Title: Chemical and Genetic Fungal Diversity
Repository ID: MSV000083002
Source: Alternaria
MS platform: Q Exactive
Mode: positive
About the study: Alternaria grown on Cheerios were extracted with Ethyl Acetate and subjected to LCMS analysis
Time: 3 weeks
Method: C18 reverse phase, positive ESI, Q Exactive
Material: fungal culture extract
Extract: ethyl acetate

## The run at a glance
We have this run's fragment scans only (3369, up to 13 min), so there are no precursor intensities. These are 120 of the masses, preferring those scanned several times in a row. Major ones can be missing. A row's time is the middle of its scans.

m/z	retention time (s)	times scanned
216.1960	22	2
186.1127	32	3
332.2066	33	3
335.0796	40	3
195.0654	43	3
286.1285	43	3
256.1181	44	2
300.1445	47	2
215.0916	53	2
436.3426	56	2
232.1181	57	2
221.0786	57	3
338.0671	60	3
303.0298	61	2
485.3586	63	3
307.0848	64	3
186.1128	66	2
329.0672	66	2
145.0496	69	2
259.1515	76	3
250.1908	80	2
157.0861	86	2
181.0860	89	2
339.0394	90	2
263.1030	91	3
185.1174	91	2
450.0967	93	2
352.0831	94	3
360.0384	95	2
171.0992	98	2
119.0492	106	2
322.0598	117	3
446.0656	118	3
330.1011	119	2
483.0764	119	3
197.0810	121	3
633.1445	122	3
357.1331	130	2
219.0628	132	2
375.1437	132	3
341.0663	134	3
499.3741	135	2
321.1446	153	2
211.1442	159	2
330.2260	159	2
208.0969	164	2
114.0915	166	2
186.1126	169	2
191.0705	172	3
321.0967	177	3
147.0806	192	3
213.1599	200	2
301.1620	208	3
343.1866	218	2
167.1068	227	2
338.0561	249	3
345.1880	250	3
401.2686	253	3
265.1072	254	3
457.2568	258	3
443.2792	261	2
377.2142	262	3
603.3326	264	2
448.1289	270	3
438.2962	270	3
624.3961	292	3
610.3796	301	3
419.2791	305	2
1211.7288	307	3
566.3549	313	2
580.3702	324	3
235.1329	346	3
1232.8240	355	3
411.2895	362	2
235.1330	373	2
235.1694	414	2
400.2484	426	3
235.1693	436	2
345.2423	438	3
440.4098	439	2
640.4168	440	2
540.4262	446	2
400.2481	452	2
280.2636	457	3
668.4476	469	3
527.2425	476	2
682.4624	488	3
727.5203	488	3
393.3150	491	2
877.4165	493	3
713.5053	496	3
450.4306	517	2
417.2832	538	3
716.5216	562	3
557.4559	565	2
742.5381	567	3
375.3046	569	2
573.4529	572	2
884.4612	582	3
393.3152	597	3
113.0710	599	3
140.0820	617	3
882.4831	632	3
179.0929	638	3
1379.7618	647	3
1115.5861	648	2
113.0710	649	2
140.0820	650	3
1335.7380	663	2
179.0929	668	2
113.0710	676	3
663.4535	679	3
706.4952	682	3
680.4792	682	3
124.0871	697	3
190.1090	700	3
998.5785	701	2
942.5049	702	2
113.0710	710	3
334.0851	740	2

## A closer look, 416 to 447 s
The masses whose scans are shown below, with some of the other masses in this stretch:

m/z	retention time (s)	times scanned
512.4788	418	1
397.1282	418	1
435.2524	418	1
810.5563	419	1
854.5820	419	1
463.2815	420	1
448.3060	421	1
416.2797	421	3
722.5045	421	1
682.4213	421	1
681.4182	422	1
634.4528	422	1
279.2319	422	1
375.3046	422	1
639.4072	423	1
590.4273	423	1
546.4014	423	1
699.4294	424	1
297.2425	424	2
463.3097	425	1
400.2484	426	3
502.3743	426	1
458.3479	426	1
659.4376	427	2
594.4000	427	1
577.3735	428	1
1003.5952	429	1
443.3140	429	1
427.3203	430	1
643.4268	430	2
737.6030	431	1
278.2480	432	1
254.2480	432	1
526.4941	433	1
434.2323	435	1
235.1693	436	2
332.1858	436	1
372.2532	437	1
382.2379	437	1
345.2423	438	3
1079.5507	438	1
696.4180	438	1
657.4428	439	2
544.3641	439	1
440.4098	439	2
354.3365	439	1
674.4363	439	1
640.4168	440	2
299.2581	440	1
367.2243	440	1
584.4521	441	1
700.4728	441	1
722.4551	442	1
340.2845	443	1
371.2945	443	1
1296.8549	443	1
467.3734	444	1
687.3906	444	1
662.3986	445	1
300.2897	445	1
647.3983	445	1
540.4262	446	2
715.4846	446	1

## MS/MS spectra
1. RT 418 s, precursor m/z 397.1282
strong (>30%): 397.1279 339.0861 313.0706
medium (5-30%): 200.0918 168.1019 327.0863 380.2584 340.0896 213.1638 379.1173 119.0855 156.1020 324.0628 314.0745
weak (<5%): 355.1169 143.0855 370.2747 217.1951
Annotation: Likely formula C22H20O7 ([M+H]+, ion C22H21O7+). Confidence 0.95.
Assigned peaks:
- 397.1279 C22H21O7+ (precursor)
- 379.1173 C22H19O6+ loss of H2O
- 355.1169 C20H19O6+ loss of C2H2O
- 339.0861 C19H15O6+ loss of C3H6O
- 327.0863 C18H15O6+ loss of C4H6O
- 313.0706 C17H13O6+ loss of C5H8O
- 143.0855 C11H11+
- 119.0855 C9H11+

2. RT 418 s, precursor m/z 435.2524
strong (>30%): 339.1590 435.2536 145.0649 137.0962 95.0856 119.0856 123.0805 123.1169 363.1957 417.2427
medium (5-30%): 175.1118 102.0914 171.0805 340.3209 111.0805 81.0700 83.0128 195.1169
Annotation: The ion is C28H35O4+. Confidence 0.97.
Assigned peaks:
- 435.2536 C28H35O4+ (precursor)
- 417.2427 C28H33O3+ loss of H2O
- 363.1957 C24H27O3+ loss of C4H8O
- 339.1590 C21H23O4+ loss of C7H12
- 195.1169 C15H15+
- 175.1118 C12H15O+
- 171.0805 C12H11O+
- 145.0649 C10H9O+
- 137.0962 C9H13O+
- 123.1169 C9H15+
- 123.0805 C8H11O+
- 119.0856 C9H11+
- 111.0805 C7H11O+
- 95.0856 C7H11+
- 83.0128 C4H3O2+
- 81.0700 C6H9+

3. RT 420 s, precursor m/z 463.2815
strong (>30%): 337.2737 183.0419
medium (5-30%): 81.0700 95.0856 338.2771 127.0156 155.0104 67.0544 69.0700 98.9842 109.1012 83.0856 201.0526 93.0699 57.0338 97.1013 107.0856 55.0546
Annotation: Likely formula C23H43O7P ([M+H]+, ion C23H44O7P+). Confidence 0.96.
Assigned peaks:
- 337.2737 C21H37O3+
- 201.0526 C5H14O6P+
- 183.0419 C5H12O5P+
- 155.0104 C3H8O5P+
- 127.0156 C2H8O4P+
- 109.1012 C8H13+
- 107.0856 C8H11+
- 98.9842 H4O4P+
- 97.1013 C7H13+
- 95.0856 C7H11+
- 93.0699 C7H9+
- 83.0856 C6H11+
- 81.0700 C6H9+
- 69.0700 C5H9+
- 67.0544 C5H7+
- 57.0338 C3H5O+
- 55.0546 C4H7+
Structure candidates for C23H43O7P [M+H]+, most likely first:
- CCCCCC=CCC=CCCCCCCCC(=O)OCC(O)COP(=O)(O)OCC 0.50
- CCCCCC=CCC=CCCCCCCCC(=O)OC(CO)COP(=O)(O)OCC (in silico) 0.03
- other 0.47

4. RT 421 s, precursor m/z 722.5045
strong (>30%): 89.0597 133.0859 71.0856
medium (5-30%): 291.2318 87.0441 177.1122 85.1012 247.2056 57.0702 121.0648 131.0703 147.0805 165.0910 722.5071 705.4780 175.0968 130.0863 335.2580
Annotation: The ion is C37H72NO12+. Confidence 0.98.
Assigned peaks:
- 722.5071 C37H72NO12+ (precursor)
- 705.4780 C37H69O12+ loss of NH3
- 335.2580 C21H35O3+
- 291.2318 C19H31O2+
- 247.2056 C17H27O+
- 177.1122 C8H17O4+
- 175.0968 C8H15O4+
- 165.0910 C10H13O2+
- 147.0805 C10H11O+
- 133.0859 C6H13O3+
- 131.0703 C6H11O3+
- 121.0648 C8H9O+
- 89.0597 C4H9O2+
- 87.0441 C4H7O2+
- 85.1012 C6H13+
- 71.0856 C5H11+
- 57.0702 C4H9+

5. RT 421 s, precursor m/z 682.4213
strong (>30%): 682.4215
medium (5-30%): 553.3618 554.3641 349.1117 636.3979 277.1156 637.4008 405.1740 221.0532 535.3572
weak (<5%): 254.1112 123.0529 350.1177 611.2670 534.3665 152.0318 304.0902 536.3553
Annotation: Likely formula C36H58N4O7 ([M+Na]+, ion C36H58N4NaO7+). The selected precursor is its M+1 isotope peak. Confidence 0.77.

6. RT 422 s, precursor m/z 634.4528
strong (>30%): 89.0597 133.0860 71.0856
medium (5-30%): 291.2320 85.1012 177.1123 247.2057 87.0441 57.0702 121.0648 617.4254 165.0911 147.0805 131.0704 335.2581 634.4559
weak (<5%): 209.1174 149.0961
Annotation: [M+NH4]+, C33H60O10, c1cc(CCCCCCCCC)ccc1OCCOCCOCCOCCOCCOCCOCCOCCOCCO, Nonoxynol-9 [level 2].
Assigned peaks:
- 634.4559 C33H64NO10+ (precursor)
- 617.4254 C33H61O10+ loss of NH3
- 335.2581 C21H35O3+ (*CCOCCOCCOc1ccc(CCCCCCCCC)cc1)
- 291.2320 C19H31O2+ (*CCOCCOc1ccc(CCCCCCCCC)cc1)
- 247.2057 C17H27O+ (*CCOc1ccc(CCCCCCCCC)cc1)
- 209.1174 C12H17O3+
- 177.1123 C8H17O4+ (*CCOCCOCCOCCO)
- 165.0911 C10H13O2+
- 149.0961 C10H13O+
- 147.0805 C10H11O+
- 133.0860 C6H13O3+ (*CCOCCOCCO)
- 131.0704 C6H11O3+
- 121.0648 C8H9O+
- 89.0597 C4H9O2+ (*CCOCCO)
- 87.0441 C4H7O2+
- 85.1012 C6H13+ (*CCCCCC)
- 71.0856 C5H11+ (*CCCCC)
- 57.0702 C4H9+ (*CCCC)

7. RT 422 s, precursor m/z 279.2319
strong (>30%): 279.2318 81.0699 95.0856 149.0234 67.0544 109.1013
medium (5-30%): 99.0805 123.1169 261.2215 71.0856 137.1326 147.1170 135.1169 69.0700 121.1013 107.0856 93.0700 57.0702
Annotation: The ion is C18H31O2+. Confidence 1.00. Likely class: Fatty Acyls.
Assigned peaks:
- 279.2318 C18H31O2+ (precursor)
- 261.2215 C18H29O+ loss of H2O
- 147.1170 C11H15+
- 137.1326 C10H17+
- 135.1169 C10H15+
- 123.1169 C9H15+
- 121.1013 C9H13+
- 109.1013 C8H13+
- 107.0856 C8H11+
- 99.0805 C6H11O+
- 95.0856 C7H11+
- 93.0700 C7H9+
- 81.0699 C6H9+
- 71.0856 C5H11+
- 69.0700 C5H9+
- 67.0544 C5H7+
- 57.0702 C4H9+

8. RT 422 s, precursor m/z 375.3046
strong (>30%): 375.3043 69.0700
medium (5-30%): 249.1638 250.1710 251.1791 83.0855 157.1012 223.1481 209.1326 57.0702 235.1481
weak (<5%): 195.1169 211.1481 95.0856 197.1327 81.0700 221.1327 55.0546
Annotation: The ion is C28H39+. Confidence 1.00.
Assigned peaks:
- 375.3043 C28H39+ (precursor)
- 251.1791 C19H23+
- 250.1710 C19H22+•
- 249.1638 C19H21+
- 235.1481 C18H19+
- 223.1481 C17H19+
- 221.1327 C17H17+
- 211.1481 C16H19+
- 209.1326 C16H17+
- 197.1327 C15H17+
- 195.1169 C15H15+
- 157.1012 C12H13+
- 95.0856 C7H11+
- 83.0855 C6H11+
- 81.0700 C6H9+
- 69.0700 C5H9+
- 57.0702 C4H9+
- 55.0546 C4H7+

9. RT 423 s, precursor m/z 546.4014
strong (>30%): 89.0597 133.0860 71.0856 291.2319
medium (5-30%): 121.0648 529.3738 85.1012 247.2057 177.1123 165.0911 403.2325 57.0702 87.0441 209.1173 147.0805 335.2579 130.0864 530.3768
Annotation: The ion is C29H56NO8+. Confidence 1.00.
Assigned peaks:
- 529.3738 C29H53O8+ loss of NH3
- 403.2325 C20H35O8+
- 291.2319 C19H31O2+
- 247.2057 C17H27O+
- 209.1173 C12H17O3+
- 165.0911 C10H13O2+
- 147.0805 C10H11O+
- 121.0648 C8H9O+
- 87.0441 C4H7O2+
- 85.1012 C6H13+
- 71.0856 C5H11+
- 57.0702 C4H9+

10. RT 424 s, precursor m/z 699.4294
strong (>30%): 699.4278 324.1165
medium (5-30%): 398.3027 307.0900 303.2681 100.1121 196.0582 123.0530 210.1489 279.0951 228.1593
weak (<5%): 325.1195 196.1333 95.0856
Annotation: Tentative composition C36H60N4NaO8+. Another ion of the same compound would help confirm this. Confidence 0.52.
Assigned peaks:
- 699.4278 C36H60N4NaO8+ (precursor)
- 324.1165 C12H19N3NaO6+
- 307.0900 C12H16N2NaO6+
- 303.2681 C21H35O+
- 279.0951 C11H16N2NaO5+
- 228.1593 C12H22NO3+
- 210.1489 C12H20NO2+
- 196.1333 C11H18NO2+
- 196.0582 C7H11NNaO4+
- 123.0530 C4H8N2NaO+
- 100.1121 C6H14N+
- 95.0856 C7H11+

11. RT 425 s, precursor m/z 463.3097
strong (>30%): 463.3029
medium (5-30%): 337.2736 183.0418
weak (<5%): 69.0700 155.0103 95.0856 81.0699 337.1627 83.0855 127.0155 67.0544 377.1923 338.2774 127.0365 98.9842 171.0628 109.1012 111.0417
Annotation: Fragments with one fitting formula: 109.1012 C8H13+, 95.0856 C7H11+, 83.0855 C6H11+, 81.0699 C6H9+, 69.0700 C5H9+, 67.0544 C5H7+. No confident formula. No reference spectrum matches.

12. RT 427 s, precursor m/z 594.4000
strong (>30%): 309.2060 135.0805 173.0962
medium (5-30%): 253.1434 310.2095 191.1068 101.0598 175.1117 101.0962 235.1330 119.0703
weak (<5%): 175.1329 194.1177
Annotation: Likely formula C33H52O8 ([M+NH4]+, ion C33H56NO8+). Confidence 0.99.
Assigned peaks:
- 309.2060 C18H29O4+
- 253.1434 C14H21O4+
- 235.1330 C14H19O3+
- 194.1177 C11H16NO2+
- 191.1068 C12H15O2+
- 175.1329 C9H19O3+
- 175.1117 C12H15O+
- 173.0962 C12H13O+
- 135.0805 C9H11O+
- 119.0703 C5H11O3+
- 101.0962 C6H13O+
- 101.0598 C5H9O2+
Structure candidates for C33H52O8 [M+NH4]+, most likely first:
- CCCCOCCOCC(O)COc1ccc(C(C)(C)c2ccc(OCC(O)COCCOCCCC)cc2)cc1 (in silico) 0.21
- other 0.79

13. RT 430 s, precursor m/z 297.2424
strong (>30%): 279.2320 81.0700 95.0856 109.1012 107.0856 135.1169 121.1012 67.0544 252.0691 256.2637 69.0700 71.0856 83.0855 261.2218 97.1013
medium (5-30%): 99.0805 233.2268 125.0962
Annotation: The ion is C18H33O3+. Confidence 1.00.
Assigned peaks:
- 279.2320 C18H31O2+ loss of H2O
- 261.2218 C18H29O+ loss of 2 H2O
- 233.2268 C17H29+ loss of CH2O2 + H2O
- 135.1169 C10H15+
- 125.0962 C8H13O+
- 121.1012 C9H13+
- 109.1012 C8H13+
- 107.0856 C8H11+
- 99.0805 C6H11O+
- 97.1013 C7H13+
- 95.0856 C7H11+
- 83.0855 C6H11+
- 81.0700 C6H9+
- 71.0856 C5H11+
- 69.0700 C5H9+
- 67.0544 C5H7+

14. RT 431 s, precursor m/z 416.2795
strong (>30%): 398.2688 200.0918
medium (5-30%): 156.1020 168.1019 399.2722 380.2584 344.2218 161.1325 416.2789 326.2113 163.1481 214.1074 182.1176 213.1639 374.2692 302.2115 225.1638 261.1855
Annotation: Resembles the [M+H]+ spectrum of a known compound (CCC(C)c1c(O)c(C(=O)C2C3C(C)CC(C)CC3C=CC2C2(C)OC2C)c(O)n1C, m/z 430.2952); the precursor differs by -CH2. That gives C25H37NO4 ([M+H]+). Probably one CH2 fewer (demethylated form or lower homolog); the site is not known. The scaffold is a hypothesis.
Assigned peaks:
- 416.2789 C25H38NO4+ (precursor)
- 398.2688 C25H36NO3+ loss of H2O
- 380.2584 C25H34NO2+ loss of 2 H2O
- 374.2692 C23H36NO3+ loss of C2H2O
- 344.2218 C21H30NO3+ loss of C4H8O
- 326.2113 C21H28NO2+ loss of C4H10O2
- 302.2115 C19H28NO2+
- 261.1855 C17H25O2+
- 225.1638 C17H21+
- 214.1074 C10H16NO4+
- 213.1639 C16H21+
- 200.0918 C9H14NO4+
- 182.1176 C10H16NO2+
- 168.1019 C9H14NO2+
- 163.1481 C12H19+
- 161.1325 C12H17+
- 156.1020 C8H14NO2+

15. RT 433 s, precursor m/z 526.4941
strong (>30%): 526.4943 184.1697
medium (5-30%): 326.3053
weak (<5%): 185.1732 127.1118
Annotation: Likely formula C31H63N3O3 ([M+H]+, ion C31H64N3O3+). Confidence 0.70.
Assigned peaks:
- 526.4943 C31H64N3O3+ (precursor)
- 326.3053 C20H40NO2+
- 184.1697 C11H22NO+
- 127.1118 C8H15O+
Structure candidates for C31H63N3O3 [M+H]+, most likely first:
- CCCCCCCC(=O)NCCCNCCCCNC(=O)CCCCCCCCCCCCCCCO (in silico) 0.06
- CCCCCCCCCCCCCC(O)CC(=O)NCCCCNCCCNC(=O)CCCCCCC (in silico) 0.04
- other 0.90

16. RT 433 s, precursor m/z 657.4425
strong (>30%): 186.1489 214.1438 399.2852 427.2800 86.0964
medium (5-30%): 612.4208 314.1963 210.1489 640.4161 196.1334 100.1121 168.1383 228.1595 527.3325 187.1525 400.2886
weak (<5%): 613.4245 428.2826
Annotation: Likely formula C33H57N3O9 ([M+NH4]+, ion C33H61N4O9+). Confidence 1.00.
Assigned peaks:
- 640.4161 C33H58N3O9+ loss of NH3
- 612.4208 C32H58N3O8+ loss of CH3NO
- 527.3325 C27H47N2O8+
- 427.2800 C22H39N2O6+
- 399.2852 C21H39N2O5+
- 314.1963 C16H28NO5+
- 228.1595 C12H22NO3+
- 214.1438 C11H20NO3+
- 210.1489 C12H20NO2+
- 196.1334 C11H18NO2+
- 186.1489 C10H20NO2+
- 168.1383 C10H18NO+
- 100.1121 C6H14N+
- 86.0964 C5H12N+

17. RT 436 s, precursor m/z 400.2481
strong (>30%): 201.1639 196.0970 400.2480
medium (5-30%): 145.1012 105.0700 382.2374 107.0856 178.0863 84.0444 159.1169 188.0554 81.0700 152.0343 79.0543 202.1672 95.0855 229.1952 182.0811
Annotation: Level 3: C24H33NO4 | [M+H]+ | Altersetin or isomer | CC=CC=CC1C=CC2CC(C)CCC2C1(C)C(O)=C1C(=O)C(C(C)O)N=C1O Could also be CC=CC=CC1C=CC2CC(C)CCC2C1(C)C(=O)c1c(O)[nH]c(C(C)O)c1O.
Assigned peaks:
- 400.2480 C24H34NO4+ (precursor)
- 382.2374 C24H32NO3+ loss of H2O
- 201.1639 C15H21+
- 196.0970 C10H14NO3+
- 182.0811 C9H12NO3+
- 178.0863 C10H12NO2+
- 159.1169 C12H15+
- 152.0343 C7H6NO3+
- 145.1012 C11H13+
- 107.0856 C8H11+
- 105.0700 C8H9+
- 95.0855 C7H11+
- 84.0444 C4H6NO+
- 81.0700 C6H9+
- 79.0543 C6H7+

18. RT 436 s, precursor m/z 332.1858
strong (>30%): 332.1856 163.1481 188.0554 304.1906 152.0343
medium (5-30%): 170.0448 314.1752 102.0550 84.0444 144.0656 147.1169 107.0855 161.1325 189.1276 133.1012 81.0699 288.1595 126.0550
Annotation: The ion is C19H26NO4+. Confidence 1.00.
Assigned peaks:
- 332.1856 C19H26NO4+ (precursor)
- 314.1752 C19H24NO3+ loss of H2O
- 304.1906 C18H26NO3+ loss of CO
- 288.1595 C17H22NO3+ loss of C2H4O
- 189.1276 C13H17O+
- 170.0448 C7H8NO4+
- 163.1481 C12H19+
- 161.1325 C12H17+
- 152.0343 C7H6NO3+
- 147.1169 C11H15+
- 144.0656 C6H10NO3+
- 133.1012 C10H13+
- 126.0550 C6H8NO2+
- 107.0855 C8H11+
- 102.0550 C4H8NO2+
- 84.0444 C4H6NO+
- 81.0699 C6H9+

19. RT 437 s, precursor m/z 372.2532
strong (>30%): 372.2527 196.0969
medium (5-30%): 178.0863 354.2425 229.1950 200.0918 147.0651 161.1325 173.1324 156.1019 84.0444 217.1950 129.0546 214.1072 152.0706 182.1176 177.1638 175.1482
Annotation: Likely formula C23H33NO3 ([M+H]+, ion C23H34NO3+). Confidence 0.86.
Assigned peaks:
- 372.2527 C23H34NO3+ (precursor)
- 354.2425 C23H32NO2+ loss of H2O
- 229.1950 C17H25+
- 217.1950 C16H25+
- 196.0969 C10H14NO3+
- 182.1176 C10H16NO2+
- 178.0863 C10H12NO2+
- 177.1638 C13H21+
- 175.1482 C13H19+
- 173.1324 C13H17+
- 161.1325 C12H17+
- 156.1019 C8H14NO2+
- 152.0706 C8H10NO2+
- 129.0546 C6H9O3+
- 84.0444 C4H6NO+

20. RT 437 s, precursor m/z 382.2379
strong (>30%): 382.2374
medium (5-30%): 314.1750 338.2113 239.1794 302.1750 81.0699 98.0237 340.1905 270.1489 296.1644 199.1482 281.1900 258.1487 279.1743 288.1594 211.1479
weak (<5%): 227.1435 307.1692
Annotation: The ion is C24H32NO3+. Confidence 1.00.
Assigned peaks:
- 382.2374 C24H32NO3+ (precursor)
- 340.1905 C21H26NO3+ loss of C3H6
- 338.2113 C22H28NO2+ loss of C2H4O
- 314.1750 C19H24NO3+ loss of C5H8
- 307.1692 C21H23O2+ loss of C3H9NO
- 302.1750 C18H24NO3+ loss of C6H8
- 296.1644 C19H22NO2+ loss of C5H10O
- 288.1594 C17H22NO3+ loss of C7H10
- 281.1900 C20H25O+
- 279.1743 C20H23O+
- 270.1489 C17H20NO2+
- 258.1487 C16H20NO2+
- 239.1794 C18H23+
- 227.1435 C16H19O+
- 211.1479 C16H19+
- 199.1482 C15H19+
- 98.0237 C4H4NO2+
- 81.0699 C6H9+

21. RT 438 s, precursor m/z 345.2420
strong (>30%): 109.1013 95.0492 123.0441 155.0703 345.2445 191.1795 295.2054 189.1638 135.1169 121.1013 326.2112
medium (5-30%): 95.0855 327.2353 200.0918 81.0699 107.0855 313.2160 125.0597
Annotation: The ion is C22H33O3+. Confidence 1.00. Likely class: Prenol lipids. Possibly formed in the source.
Assigned peaks:
- 345.2445 C22H33O3+ (precursor)
- 313.2160 C21H29O2+ loss of CH4O
- 295.2054 C21H27O+
- 191.1795 C14H23+
- 189.1638 C14H21+
- 155.0703 C8H11O3+
- 135.1169 C10H15+
- 125.0597 C7H9O2+
- 123.0441 C7H7O2+
- 121.1013 C9H13+
- 109.1013 C8H13+
- 107.0855 C8H11+
- 95.0855 C7H11+
- 95.0492 C6H7O+
- 81.0699 C6H9+

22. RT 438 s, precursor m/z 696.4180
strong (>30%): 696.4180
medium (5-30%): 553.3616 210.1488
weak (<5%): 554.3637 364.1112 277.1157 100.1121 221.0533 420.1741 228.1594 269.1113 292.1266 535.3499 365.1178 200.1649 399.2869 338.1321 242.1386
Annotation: Likely formula C37H59N3O8 ([M+Na]+, ion C37H59N3NaO8+). Confidence 0.93. Likely class: Peptidomimetics.
Assigned peaks:
- 696.4180 C37H59N3NaO8+ (precursor)
- 553.3616 C31H50N2NaO5+
- 535.3499 C31H48N2NaO4+
- 420.1741 C18H27N3NaO7+
- 365.1178 C25H17O3+
- 338.1321 C13H21N3NaO6+
- 292.1266 C12H19N3NaO4+
- 277.1157 C12H18N2NaO4+
- 269.1113 C10H18N2NaO5+
- 242.1386 C12H20NO4+
- 228.1594 C12H22NO3+
- 221.0533 C8H10N2NaO4+
- 210.1488 C12H20NO2+
- 200.1649 C11H22NO2+
- 100.1121 C6H14N+
Structure candidates for C37H59N3O8 [M+Na]+, most likely first:
- Fusaristatin B, C=C1NC(=O)C(C)C(CCC(C)C(=O)C=CC(C)=CCCC(C)CCCCCC)OC(=O)C(CCCC(=O)O)NC(=O)C(C)CNC1=O 0.49
- other 0.51

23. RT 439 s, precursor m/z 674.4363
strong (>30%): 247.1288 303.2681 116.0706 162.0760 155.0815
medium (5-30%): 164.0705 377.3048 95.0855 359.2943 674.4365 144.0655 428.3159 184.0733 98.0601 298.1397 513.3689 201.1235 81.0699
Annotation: Comes out with scan 22, and together they fit one molecule, C37H59N3O8, as [M+Na]+ there and [M+H]+ here. [M+H]+ of C37H59N3O8; a weak lead is Fusaristatin B, C=C1NC(=O)C(C)C(CCC(C)C(=O)C=CC(C)=CCCC(C)CCCCCC)OC(=O)C(CCCC(=O)O)NC(=O)C(C)CNC1=O or something close to it. Confidence 0.51.
Assigned peaks:
- 674.4365 C37H60N3O8+ (precursor)
- 513.3689 C31H49N2O4+
- 428.3159 C27H42NO3+
- 377.3048 C24H41O3+
- 359.2943 C24H39O2+
- 303.2681 C21H35O+
- 298.1397 C13H20N3O5+
- 247.1288 C10H19N2O5+
- 201.1235 C9H17N2O3+
- 164.0705 C9H10NO2+
- 162.0760 C6H12NO4+
- 155.0815 C7H11N2O2+
- 144.0655 C6H10NO3+
- 116.0706 C5H10NO2+
- 98.0601 C5H8NO+
- 95.0855 C7H11+
- 81.0699 C6H9+
Structure candidates for C37H59N3O8 [M+H]+, most likely first:
- Fusaristatin B, C=C1NC(=O)C(C)C(CCC(C)C(=O)C=CC(C)=CCCC(C)CCCCCC)OC(=O)C(CCCC(=O)O)NC(=O)C(C)CNC1=O 0.38
- other 0.62

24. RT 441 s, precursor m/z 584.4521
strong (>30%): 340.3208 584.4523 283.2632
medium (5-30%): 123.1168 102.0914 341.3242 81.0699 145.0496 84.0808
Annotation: Likely formula C33H61NO7 ([M+H]+, ion C33H62NO7+). Confidence 0.93.
Assigned peaks:
- 584.4523 C33H62NO7+ (precursor)
- 340.3208 C21H42NO2+
- 283.2632 C18H35O2+
- 145.0496 C6H9O4+
- 123.1168 C9H15+
- 102.0914 C5H12NO+
- 84.0808 C5H10N+
- 81.0699 C6H9+
Structure candidates for C33H61NO7 [M+H]+, most likely first:
- CCCCCCCCCCCCCCCC(=O)OCCN1C(C)(C)CC(OC(=O)CCC(=O)OCCO)CC1(C)C (in silico) 0.19
- other 0.81

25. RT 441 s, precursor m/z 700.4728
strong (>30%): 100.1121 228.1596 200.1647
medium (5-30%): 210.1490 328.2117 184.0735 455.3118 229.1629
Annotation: Likely formula C36H65N3O10 ([M+H]+, ion C36H66N3O10+). Confidence 0.91.
Assigned peaks:
- 455.3118 C24H43N2O6+
- 328.2117 C17H30NO5+
- 228.1596 C12H22NO3+
- 210.1490 C12H20NO2+
- 200.1647 C11H22NO2+
- 100.1121 C6H14N+

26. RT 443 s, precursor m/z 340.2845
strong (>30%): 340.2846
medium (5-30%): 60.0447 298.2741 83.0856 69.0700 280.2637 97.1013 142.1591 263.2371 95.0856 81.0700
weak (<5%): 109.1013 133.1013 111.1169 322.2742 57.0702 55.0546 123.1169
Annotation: Likely formula C20H37NO3 ([M+H]+, ion C20H38NO3+). Confidence 0.80.
Assigned peaks:
- 340.2846 C20H38NO3+ (precursor)
- 322.2742 C20H36NO2+ loss of H2O
- 298.2741 C18H36NO2+ loss of C2H2O
- 280.2637 C18H34NO+ loss of C2H4O2
- 263.2371 C18H31O+ loss of C2H7NO2
- 142.1591 C9H20N+
- 133.1013 C10H13+
- 123.1169 C9H15+
- 111.1169 C8H15+
- 109.1013 C8H13+
- 97.1013 C7H13+
- 95.0856 C7H11+
- 83.0856 C6H11+
- 81.0700 C6H9+
- 69.0700 C5H9+
- 60.0447 C2H6NO+
- 57.0702 C4H9+
- 55.0546 C4H7+

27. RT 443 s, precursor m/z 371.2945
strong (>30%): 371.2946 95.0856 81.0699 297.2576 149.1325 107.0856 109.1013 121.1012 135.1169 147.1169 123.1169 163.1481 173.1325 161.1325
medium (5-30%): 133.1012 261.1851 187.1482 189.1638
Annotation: The ion is C25H39O2+. Confidence 1.00.
Assigned peaks:
- 371.2946 C25H39O2+ (precursor)
- 297.2576 C22H33+ loss of C3H6O2
- 261.1851 C17H25O2+
- 189.1638 C14H21+
- 187.1482 C14H19+
- 173.1325 C13H17+
- 163.1481 C12H19+
- 161.1325 C12H17+
- 149.1325 C11H17+
- 147.1169 C11H15+
- 135.1169 C10H15+
- 133.1012 C10H13+
- 123.1169 C9H15+
- 121.1012 C9H13+
- 109.1013 C8H13+
- 107.0856 C8H11+
- 95.0856 C7H11+
- 81.0699 C6H9+

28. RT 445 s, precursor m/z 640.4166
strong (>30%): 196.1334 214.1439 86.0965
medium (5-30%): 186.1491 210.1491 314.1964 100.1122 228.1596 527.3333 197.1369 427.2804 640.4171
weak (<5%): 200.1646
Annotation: Appears at about the same time as scan 16, and together they fit one molecule, C33H57N3O9, as [M+NH4]+ there and [M+H]+ here. Neutral formula C33H57N3O9 ([M+H]+); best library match Enniatin B, SMILES CC(C)C1OC(=O)C(C(C)C)N(C)C(=O)C(C(C)C)OC(=O)C(C(C)C)N(C)C(=O)C(C(C)C)OC(=O)C(C(C)C)N(C)C1=O. Stereochemistry is not determined.
Assigned peaks:
- 640.4171 C33H58N3O9+ (precursor)
- 527.3333 C27H47N2O8+
- 427.2804 C22H39N2O6+
- 314.1964 C16H28NO5+
- 214.1439 C11H20NO3+
- 196.1334 C11H18NO2+
- 186.1491 C10H20NO2+
- 86.0965 C5H12N+

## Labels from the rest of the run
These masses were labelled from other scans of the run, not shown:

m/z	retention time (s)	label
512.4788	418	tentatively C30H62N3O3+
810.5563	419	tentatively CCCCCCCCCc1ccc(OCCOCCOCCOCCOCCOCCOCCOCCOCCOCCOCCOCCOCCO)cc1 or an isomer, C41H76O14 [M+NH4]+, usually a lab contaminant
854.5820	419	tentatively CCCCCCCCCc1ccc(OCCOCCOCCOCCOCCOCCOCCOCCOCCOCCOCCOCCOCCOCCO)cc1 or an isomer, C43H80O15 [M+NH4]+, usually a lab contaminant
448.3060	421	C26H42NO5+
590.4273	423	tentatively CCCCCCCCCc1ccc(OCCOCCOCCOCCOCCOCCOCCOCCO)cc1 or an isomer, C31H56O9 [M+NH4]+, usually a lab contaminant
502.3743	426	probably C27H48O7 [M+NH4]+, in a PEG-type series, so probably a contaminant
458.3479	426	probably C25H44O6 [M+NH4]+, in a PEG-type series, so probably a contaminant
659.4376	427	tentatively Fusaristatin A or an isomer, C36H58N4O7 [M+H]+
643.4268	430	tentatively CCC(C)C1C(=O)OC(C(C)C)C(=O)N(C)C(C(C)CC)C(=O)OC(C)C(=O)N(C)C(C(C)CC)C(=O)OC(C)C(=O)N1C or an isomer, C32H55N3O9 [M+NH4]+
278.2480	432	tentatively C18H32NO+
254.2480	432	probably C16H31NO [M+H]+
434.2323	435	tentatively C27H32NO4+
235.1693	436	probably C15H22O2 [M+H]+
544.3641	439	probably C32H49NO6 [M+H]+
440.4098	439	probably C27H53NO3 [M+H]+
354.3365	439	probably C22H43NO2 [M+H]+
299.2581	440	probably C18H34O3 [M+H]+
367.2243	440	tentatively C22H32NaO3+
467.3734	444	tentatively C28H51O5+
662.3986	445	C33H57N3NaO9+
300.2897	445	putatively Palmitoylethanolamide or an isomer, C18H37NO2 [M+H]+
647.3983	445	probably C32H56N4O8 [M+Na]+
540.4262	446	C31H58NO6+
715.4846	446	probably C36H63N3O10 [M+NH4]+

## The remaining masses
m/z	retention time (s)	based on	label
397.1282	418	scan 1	probably C22H20O7 [M+H]+
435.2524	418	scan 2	C28H35O4+
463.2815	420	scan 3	probably C23H43O7P [M+H]+
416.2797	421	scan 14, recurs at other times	probably C25H37NO4 [M+H]+ (perhaps background, or a peak's tail)
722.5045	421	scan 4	C37H72NO12+
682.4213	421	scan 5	perhaps an isotope peak of C36H58N4NaO7+
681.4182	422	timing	probably [M+Na]+ of the molecule that gives 659.4376 (tentatively Fusaristatin A or an isomer)
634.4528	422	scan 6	putatively Nonoxynol-9, C33H60O10 [M+NH4]+, usually a lab contaminant
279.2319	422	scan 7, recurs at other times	C18H31O2+ (perhaps background, or a peak's tail)
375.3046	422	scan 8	C28H39+
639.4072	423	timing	probably [M+Na]+ of the molecule that gives 634.4528 (putatively Nonoxynol-9), usually a lab contaminant
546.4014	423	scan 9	C29H56NO8+, in a PEG-type series, so probably a contaminant
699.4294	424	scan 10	tentatively C36H60N4NaO8+
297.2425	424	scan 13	C18H33O3+
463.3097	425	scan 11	unknown
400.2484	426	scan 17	tentatively Altersetin or an isomer, C24H33NO4 [M+H]+
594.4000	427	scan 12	probably C33H52O8 [M+NH4]+
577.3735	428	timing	probably [M+H]+ of the molecule that gives 594.4000 (C33H52O8)
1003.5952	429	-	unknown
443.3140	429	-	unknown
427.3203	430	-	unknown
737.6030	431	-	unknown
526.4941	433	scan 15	probably C31H63N3O3 [M+H]+
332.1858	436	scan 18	C19H26NO4+
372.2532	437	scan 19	probably C23H33NO3 [M+H]+
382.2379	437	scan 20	C24H32NO3+
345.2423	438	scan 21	C22H33O3+
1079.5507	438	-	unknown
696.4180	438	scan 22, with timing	probably [M+Na]+ of the molecule that gives 674.4363 (tentatively Fusaristatin B or an isomer)
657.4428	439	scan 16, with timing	probably [M+NH4]+ of the molecule that gives 640.4168 (putatively Enniatin B)
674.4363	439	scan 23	tentatively Fusaristatin B or an isomer, C37H59N3O8 [M+H]+
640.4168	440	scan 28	putatively Enniatin B, C33H57N3O9 [M+H]+
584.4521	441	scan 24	probably C33H61NO7 [M+H]+
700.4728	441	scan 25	probably C36H65N3O10 [M+H]+
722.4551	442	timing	probably [M+Na]+ of the molecule that gives 700.4728 (C36H65N3O10)
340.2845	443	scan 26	probably C20H37NO3 [M+H]+
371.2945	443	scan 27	C25H39O2+
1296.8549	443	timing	probably [2M+NH4]+ of the molecule that gives 640.4168 (putatively Enniatin B)
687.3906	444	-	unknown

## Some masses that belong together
- At 422 s, 2 masses probably come from one molecule, putatively Nonoxynol-9 (C33H60O10), usually a lab contaminant: 634.4528 [M+NH4]+ and 639.4072 [M+Na]+.
- At 427 s, 2 masses probably come from one molecule, tentatively Fusaristatin A or an isomer (C36H58N4O7): 659.4376 [M+H]+ and 681.4182 [M+Na]+.
- At 427 s, 2 masses probably come from one molecule, C33H52O8: 594.4000 [M+NH4]+ and 577.3735 [M+H]+.
- At 439 s, 2 masses probably come from one molecule, tentatively Fusaristatin B or an isomer (C37H59N3O8): 674.4363 [M+H]+ and 696.4180 [M+Na]+.
- At 440 s, 3 masses probably come from one molecule, putatively Enniatin B (C33H57N3O9): 640.4168 [M+H]+, 657.4428 [M+NH4]+ and 1296.8549 [2M+NH4]+.
- At 441 s, 2 masses probably come from one molecule, C36H65N3O10: 700.4728 [M+H]+ and 722.4551 [M+Na]+.